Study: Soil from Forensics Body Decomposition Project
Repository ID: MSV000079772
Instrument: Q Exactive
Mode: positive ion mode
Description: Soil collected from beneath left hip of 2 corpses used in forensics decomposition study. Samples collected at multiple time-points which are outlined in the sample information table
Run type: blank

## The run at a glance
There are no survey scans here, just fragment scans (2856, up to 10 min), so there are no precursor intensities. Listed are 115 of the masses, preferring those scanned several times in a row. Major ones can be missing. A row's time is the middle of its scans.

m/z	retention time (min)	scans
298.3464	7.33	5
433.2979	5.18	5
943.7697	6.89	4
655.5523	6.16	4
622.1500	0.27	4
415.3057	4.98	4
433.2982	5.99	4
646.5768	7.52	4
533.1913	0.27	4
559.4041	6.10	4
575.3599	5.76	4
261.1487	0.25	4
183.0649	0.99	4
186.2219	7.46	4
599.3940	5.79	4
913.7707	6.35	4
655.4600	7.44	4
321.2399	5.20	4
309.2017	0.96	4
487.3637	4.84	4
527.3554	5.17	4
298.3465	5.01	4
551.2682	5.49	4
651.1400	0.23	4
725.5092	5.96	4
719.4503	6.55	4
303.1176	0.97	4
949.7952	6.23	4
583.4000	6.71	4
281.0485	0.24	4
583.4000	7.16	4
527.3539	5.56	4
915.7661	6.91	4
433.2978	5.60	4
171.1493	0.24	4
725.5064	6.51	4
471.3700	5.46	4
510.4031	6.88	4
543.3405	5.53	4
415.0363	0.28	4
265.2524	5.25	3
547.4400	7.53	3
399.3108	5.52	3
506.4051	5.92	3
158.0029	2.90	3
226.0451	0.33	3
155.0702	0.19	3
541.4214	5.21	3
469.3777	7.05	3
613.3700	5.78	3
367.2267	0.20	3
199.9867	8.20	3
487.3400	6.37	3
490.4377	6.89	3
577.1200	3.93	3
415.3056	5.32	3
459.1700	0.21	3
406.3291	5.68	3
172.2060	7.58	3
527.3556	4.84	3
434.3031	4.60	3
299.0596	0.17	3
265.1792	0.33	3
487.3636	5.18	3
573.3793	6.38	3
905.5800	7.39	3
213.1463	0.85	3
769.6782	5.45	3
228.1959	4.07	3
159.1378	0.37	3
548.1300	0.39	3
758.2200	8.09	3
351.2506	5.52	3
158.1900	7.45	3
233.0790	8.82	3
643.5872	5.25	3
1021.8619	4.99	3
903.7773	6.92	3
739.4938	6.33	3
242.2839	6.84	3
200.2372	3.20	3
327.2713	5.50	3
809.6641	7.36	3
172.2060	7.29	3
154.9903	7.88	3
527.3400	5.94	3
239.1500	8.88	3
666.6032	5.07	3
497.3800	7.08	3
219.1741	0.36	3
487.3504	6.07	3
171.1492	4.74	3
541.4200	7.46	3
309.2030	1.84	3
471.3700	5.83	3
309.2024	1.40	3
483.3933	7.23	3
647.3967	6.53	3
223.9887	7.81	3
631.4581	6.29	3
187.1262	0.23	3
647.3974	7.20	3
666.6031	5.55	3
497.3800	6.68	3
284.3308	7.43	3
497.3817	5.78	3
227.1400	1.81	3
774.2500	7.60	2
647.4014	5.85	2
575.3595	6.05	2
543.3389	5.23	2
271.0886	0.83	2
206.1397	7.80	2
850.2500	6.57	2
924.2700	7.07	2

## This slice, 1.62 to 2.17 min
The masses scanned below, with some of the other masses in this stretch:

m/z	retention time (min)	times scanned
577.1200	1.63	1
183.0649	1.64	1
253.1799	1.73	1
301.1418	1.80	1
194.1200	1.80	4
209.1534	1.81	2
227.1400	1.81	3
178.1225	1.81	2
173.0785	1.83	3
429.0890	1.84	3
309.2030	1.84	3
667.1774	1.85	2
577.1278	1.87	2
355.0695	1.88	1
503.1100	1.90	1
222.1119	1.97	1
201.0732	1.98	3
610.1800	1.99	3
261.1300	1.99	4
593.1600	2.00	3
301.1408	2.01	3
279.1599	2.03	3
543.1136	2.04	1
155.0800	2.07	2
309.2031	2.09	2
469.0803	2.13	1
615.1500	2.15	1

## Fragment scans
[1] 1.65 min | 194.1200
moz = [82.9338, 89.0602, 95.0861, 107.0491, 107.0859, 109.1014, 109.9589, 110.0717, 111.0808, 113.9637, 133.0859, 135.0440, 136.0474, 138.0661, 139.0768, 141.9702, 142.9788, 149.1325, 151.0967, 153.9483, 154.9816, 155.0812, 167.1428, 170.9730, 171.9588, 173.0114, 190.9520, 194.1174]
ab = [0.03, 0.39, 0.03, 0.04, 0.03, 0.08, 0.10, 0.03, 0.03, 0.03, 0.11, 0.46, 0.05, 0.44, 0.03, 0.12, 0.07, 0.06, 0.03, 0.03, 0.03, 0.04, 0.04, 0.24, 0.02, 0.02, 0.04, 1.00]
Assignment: Ion formula C11H16NO2+; adduct and structure open.

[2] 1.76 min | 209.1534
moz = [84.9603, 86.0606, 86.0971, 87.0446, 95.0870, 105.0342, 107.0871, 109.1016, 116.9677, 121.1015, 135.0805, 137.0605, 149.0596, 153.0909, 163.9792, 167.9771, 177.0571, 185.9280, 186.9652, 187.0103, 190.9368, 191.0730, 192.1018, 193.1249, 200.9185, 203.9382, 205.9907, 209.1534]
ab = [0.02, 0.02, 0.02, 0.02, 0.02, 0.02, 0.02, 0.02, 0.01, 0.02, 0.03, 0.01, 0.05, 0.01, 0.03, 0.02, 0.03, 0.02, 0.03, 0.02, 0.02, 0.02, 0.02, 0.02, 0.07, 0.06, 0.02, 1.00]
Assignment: Losses from the precursor: C4H8 to 153.0909. Fragments with one fitting formula: 137.0605 C8H9O2+, 121.1015 C9H13+, 109.1016 C8H13+, 87.0446 C4H7O2+, 86.0971 C5H12N+.

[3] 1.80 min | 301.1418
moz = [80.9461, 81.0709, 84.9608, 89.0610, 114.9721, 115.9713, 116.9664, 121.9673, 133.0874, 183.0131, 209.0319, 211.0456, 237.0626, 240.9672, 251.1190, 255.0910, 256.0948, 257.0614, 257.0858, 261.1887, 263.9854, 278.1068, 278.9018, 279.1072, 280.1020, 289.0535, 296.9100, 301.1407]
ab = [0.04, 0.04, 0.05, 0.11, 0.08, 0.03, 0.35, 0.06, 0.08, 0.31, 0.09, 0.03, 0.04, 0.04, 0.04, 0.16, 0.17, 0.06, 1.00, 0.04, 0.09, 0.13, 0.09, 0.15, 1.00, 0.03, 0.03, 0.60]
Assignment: Ion formula probably C16H22NaO4+. This ion alone may not settle the call. Much of the strong signal is not assigned to this ion.

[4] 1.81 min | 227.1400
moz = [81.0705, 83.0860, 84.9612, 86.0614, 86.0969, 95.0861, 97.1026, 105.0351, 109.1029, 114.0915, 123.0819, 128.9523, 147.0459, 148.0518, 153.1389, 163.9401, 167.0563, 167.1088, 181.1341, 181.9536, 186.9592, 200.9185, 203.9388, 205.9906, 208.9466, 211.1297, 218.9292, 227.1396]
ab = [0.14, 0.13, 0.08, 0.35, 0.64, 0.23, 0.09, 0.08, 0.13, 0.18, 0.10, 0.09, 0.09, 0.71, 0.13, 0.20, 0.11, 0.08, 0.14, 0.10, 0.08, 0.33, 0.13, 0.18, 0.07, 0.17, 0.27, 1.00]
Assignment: Ion formula probably C11H19N2O3+.

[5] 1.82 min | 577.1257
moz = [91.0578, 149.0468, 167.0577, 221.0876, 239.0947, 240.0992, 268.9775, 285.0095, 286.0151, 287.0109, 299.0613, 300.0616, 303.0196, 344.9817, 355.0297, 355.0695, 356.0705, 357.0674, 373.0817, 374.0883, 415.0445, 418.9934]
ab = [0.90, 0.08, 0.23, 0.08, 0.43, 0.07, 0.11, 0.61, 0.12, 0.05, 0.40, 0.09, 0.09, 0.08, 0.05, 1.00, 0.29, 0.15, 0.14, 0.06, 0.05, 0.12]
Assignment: Likely siloxane background ion.

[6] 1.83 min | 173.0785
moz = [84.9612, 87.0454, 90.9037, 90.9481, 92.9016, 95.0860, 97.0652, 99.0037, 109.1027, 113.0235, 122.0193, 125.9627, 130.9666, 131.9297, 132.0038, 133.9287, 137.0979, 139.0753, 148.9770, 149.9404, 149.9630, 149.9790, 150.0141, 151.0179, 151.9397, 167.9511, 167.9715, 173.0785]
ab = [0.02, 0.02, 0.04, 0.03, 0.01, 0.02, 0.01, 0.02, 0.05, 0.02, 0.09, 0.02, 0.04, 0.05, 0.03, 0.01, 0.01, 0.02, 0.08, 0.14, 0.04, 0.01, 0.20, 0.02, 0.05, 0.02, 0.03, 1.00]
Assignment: Ion formula probably C6H14NaO4+. This spectrum alone may not be enough to confirm it.

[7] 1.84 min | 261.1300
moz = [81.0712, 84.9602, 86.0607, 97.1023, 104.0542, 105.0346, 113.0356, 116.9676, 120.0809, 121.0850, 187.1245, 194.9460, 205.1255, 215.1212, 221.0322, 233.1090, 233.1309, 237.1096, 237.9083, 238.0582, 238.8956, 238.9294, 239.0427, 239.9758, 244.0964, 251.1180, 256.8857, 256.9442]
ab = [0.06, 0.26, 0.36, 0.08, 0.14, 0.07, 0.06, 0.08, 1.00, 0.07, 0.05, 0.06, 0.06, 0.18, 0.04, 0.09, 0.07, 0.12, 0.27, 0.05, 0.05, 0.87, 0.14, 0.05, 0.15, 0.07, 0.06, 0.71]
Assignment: No annotation.

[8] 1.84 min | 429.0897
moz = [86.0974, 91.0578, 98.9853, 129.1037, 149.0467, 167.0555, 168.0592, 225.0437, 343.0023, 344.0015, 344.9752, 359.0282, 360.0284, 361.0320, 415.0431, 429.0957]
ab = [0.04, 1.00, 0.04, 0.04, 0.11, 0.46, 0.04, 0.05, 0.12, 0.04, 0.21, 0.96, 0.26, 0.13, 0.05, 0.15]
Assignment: Likely siloxane background ion.

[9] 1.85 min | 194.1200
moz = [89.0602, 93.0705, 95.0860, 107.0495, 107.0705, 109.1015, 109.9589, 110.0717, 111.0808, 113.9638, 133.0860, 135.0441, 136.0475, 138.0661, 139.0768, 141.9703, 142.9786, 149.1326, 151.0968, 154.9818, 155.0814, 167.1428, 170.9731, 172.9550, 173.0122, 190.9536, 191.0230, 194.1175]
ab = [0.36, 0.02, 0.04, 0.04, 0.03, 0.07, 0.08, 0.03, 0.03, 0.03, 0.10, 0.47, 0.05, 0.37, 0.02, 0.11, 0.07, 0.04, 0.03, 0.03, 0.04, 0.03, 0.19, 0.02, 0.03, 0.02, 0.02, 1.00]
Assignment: Ion formula C11H16NO2+; adduct and structure open.

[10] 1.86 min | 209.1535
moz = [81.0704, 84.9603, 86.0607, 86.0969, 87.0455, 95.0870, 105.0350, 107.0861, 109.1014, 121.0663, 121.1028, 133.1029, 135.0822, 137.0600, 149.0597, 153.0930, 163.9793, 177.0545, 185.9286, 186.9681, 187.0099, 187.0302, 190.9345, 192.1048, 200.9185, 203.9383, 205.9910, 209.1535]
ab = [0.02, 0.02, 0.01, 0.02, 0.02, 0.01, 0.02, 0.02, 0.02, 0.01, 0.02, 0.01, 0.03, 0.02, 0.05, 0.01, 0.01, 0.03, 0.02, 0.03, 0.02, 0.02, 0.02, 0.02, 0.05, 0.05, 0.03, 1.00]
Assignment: Fragments with one fitting formula: 109.1014 C8H13+, 107.0861 C8H11+, 86.0969 C5H12N+, 81.0704 C6H9+.

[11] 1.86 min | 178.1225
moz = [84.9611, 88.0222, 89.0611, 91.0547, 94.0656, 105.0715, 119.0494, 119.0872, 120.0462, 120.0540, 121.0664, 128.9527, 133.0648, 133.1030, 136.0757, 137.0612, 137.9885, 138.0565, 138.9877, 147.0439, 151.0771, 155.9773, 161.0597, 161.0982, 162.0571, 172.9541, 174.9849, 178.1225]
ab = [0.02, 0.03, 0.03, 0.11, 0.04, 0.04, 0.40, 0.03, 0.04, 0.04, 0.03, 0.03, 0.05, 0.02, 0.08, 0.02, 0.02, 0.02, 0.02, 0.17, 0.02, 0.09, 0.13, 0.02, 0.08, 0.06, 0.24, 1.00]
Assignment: Ion formula C11H16NO+; adduct and structure open.

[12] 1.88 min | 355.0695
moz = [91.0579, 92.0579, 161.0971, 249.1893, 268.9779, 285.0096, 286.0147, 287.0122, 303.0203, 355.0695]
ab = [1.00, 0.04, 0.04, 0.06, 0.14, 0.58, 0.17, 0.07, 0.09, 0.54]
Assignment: Likely siloxane background ion.

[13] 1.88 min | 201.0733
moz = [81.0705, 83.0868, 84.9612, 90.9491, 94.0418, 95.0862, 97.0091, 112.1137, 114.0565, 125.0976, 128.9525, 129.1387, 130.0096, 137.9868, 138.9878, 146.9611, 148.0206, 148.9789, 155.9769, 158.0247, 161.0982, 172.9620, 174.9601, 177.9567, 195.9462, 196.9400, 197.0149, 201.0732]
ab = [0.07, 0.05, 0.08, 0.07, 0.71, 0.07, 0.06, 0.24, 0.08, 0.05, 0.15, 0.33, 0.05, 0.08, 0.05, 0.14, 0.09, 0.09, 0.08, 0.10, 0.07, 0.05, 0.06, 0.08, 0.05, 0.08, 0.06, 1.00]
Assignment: Unknown.

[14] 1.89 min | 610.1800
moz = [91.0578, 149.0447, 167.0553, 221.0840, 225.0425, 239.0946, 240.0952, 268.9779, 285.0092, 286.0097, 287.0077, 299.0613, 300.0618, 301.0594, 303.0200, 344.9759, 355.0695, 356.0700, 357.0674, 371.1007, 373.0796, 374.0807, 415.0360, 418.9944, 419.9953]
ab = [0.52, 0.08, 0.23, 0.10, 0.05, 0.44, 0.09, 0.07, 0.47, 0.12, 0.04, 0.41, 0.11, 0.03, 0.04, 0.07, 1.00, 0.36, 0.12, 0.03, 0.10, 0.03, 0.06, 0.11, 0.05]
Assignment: Likely siloxane background ion.

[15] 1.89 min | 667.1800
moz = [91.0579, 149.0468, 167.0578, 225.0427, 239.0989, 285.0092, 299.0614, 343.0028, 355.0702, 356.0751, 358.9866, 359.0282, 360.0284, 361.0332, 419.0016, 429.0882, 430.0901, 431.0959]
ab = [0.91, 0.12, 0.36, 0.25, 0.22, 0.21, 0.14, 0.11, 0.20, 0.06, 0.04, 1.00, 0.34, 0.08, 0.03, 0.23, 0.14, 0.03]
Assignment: Likely siloxane background ion.

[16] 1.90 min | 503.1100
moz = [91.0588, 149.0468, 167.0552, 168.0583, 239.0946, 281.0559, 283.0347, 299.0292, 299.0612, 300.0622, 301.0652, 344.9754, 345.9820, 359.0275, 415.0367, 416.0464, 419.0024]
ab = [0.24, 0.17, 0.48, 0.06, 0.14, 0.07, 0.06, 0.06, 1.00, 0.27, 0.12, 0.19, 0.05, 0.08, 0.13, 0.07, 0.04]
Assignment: Likely siloxane background ion.

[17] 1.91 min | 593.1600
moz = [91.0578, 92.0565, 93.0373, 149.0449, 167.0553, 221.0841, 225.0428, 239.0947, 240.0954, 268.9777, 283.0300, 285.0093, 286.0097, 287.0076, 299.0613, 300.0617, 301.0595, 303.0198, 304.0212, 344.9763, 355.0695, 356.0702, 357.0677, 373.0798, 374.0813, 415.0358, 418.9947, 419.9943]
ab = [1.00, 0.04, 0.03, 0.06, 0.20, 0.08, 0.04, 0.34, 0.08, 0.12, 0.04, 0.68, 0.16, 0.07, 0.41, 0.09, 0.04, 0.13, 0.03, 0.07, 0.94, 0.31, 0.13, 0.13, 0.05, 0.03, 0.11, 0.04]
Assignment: Likely siloxane background ion.

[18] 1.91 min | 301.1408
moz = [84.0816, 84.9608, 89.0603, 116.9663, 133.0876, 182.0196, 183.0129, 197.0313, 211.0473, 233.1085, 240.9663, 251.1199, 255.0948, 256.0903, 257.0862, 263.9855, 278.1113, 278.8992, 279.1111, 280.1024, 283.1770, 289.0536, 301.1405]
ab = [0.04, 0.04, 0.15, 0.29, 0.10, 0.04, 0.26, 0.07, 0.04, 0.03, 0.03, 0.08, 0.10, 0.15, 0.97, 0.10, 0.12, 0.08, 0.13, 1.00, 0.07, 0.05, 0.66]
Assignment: Ion formula C16H22NaO4+; adduct and structure open. This ion alone may not settle the call. Much of the strong signal is not assigned to this ion.

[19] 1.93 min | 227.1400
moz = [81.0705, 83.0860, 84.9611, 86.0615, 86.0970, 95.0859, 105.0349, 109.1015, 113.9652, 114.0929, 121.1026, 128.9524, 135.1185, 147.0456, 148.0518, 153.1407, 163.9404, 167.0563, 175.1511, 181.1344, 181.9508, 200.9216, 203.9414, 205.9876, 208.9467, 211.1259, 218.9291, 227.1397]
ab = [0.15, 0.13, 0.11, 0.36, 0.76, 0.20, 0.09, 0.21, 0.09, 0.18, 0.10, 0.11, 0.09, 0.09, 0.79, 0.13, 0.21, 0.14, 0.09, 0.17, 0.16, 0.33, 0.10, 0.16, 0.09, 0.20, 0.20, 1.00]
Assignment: Ion formula probably C11H19N2O3+. This scan alone may not settle the call.

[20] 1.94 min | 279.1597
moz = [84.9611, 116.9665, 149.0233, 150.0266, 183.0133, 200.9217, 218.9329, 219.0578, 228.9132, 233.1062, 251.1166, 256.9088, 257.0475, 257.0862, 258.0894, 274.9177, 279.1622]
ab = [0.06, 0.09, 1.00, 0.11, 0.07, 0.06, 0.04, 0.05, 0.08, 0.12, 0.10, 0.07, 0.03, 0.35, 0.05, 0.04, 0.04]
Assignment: Likely formula C16H22O4 ([M+H]+, ion C16H23O4+). Class: Benzene and substituted derivatives.
Annotated peaks:
- 279.1622 = C16H23O4+ (precursor)
- 149.0233 = C8H5O3+

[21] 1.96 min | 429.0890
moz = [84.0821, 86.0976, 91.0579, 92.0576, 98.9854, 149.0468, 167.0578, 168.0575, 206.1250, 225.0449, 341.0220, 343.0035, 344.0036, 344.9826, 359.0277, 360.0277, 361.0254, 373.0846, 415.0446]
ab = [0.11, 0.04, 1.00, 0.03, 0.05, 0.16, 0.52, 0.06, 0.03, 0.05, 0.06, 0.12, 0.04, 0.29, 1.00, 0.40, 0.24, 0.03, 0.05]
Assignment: Likely siloxane background ion.

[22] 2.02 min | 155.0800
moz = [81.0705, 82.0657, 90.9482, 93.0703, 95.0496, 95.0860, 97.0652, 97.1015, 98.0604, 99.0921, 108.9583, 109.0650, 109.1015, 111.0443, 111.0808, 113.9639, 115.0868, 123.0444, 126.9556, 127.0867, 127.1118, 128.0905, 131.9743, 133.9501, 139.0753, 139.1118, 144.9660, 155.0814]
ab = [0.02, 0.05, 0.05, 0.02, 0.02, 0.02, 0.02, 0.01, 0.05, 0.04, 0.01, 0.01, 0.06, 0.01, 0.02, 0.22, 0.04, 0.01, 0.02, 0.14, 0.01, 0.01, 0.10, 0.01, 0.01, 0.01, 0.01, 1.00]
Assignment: Fragments with one fitting formula: 115.0868 C5H11N2O+, 111.0808 C7H11O+, 99.0921 C5H11N2+, 98.0604 C5H8NO+, 97.0652 C6H9O+.

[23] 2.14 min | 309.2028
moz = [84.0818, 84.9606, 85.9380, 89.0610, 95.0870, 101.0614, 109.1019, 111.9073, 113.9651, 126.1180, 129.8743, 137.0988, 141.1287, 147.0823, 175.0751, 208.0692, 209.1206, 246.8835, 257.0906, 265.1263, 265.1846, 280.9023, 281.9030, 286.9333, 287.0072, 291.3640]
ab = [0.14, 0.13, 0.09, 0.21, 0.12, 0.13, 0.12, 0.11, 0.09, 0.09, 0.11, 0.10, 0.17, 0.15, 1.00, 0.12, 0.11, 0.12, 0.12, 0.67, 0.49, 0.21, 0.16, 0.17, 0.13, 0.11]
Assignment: Fragments with one fitting formula: 109.1019 C8H13+, 84.0818 C5H10N+.

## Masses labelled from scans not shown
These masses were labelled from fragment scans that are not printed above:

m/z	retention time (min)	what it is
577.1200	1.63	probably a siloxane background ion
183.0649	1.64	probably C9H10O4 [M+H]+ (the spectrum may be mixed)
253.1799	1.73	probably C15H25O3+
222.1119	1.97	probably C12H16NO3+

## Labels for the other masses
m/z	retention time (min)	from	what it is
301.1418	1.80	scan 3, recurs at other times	tentatively C16H22NaO4+ (the spectrum may be mixed) (perhaps background, or a peak's tail)
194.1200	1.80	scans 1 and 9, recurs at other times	probably C11H16NO2+ (perhaps background, or a peak's tail)
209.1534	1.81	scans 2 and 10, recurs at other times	unlabelled (perhaps background, or a peak's tail)
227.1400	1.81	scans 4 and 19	tentatively C11H19N2O3+
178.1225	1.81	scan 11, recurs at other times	probably C11H16NO+ (perhaps background, or a peak's tail)
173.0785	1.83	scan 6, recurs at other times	tentatively C6H14NaO4+ (perhaps background, or a peak's tail)
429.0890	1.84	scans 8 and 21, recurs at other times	probably a siloxane background ion (perhaps background, or a peak's tail)
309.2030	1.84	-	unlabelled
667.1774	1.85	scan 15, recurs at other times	probably a siloxane background ion (perhaps background, or a peak's tail)
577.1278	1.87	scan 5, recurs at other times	probably a siloxane background ion (perhaps background, or a peak's tail)
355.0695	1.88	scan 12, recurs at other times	probably a siloxane background ion (perhaps background, or a peak's tail)
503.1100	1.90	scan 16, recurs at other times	probably a siloxane background ion (perhaps background, or a peak's tail)
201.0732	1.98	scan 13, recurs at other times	unlabelled (perhaps background, or a peak's tail)
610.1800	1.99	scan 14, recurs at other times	probably a siloxane background ion (perhaps background, or a peak's tail)
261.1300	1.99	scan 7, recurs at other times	unlabelled (perhaps background, or a peak's tail)
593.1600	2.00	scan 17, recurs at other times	probably a siloxane background ion (perhaps background, or a peak's tail)
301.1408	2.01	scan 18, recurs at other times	probably C16H22NaO4+ (the spectrum may be mixed) (perhaps background, or a peak's tail)
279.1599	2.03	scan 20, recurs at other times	probably C16H22O4 [M+H]+ (perhaps background, or a peak's tail)
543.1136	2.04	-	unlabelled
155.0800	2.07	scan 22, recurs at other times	unlabelled (perhaps background, or a peak's tail)
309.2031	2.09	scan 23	unlabelled
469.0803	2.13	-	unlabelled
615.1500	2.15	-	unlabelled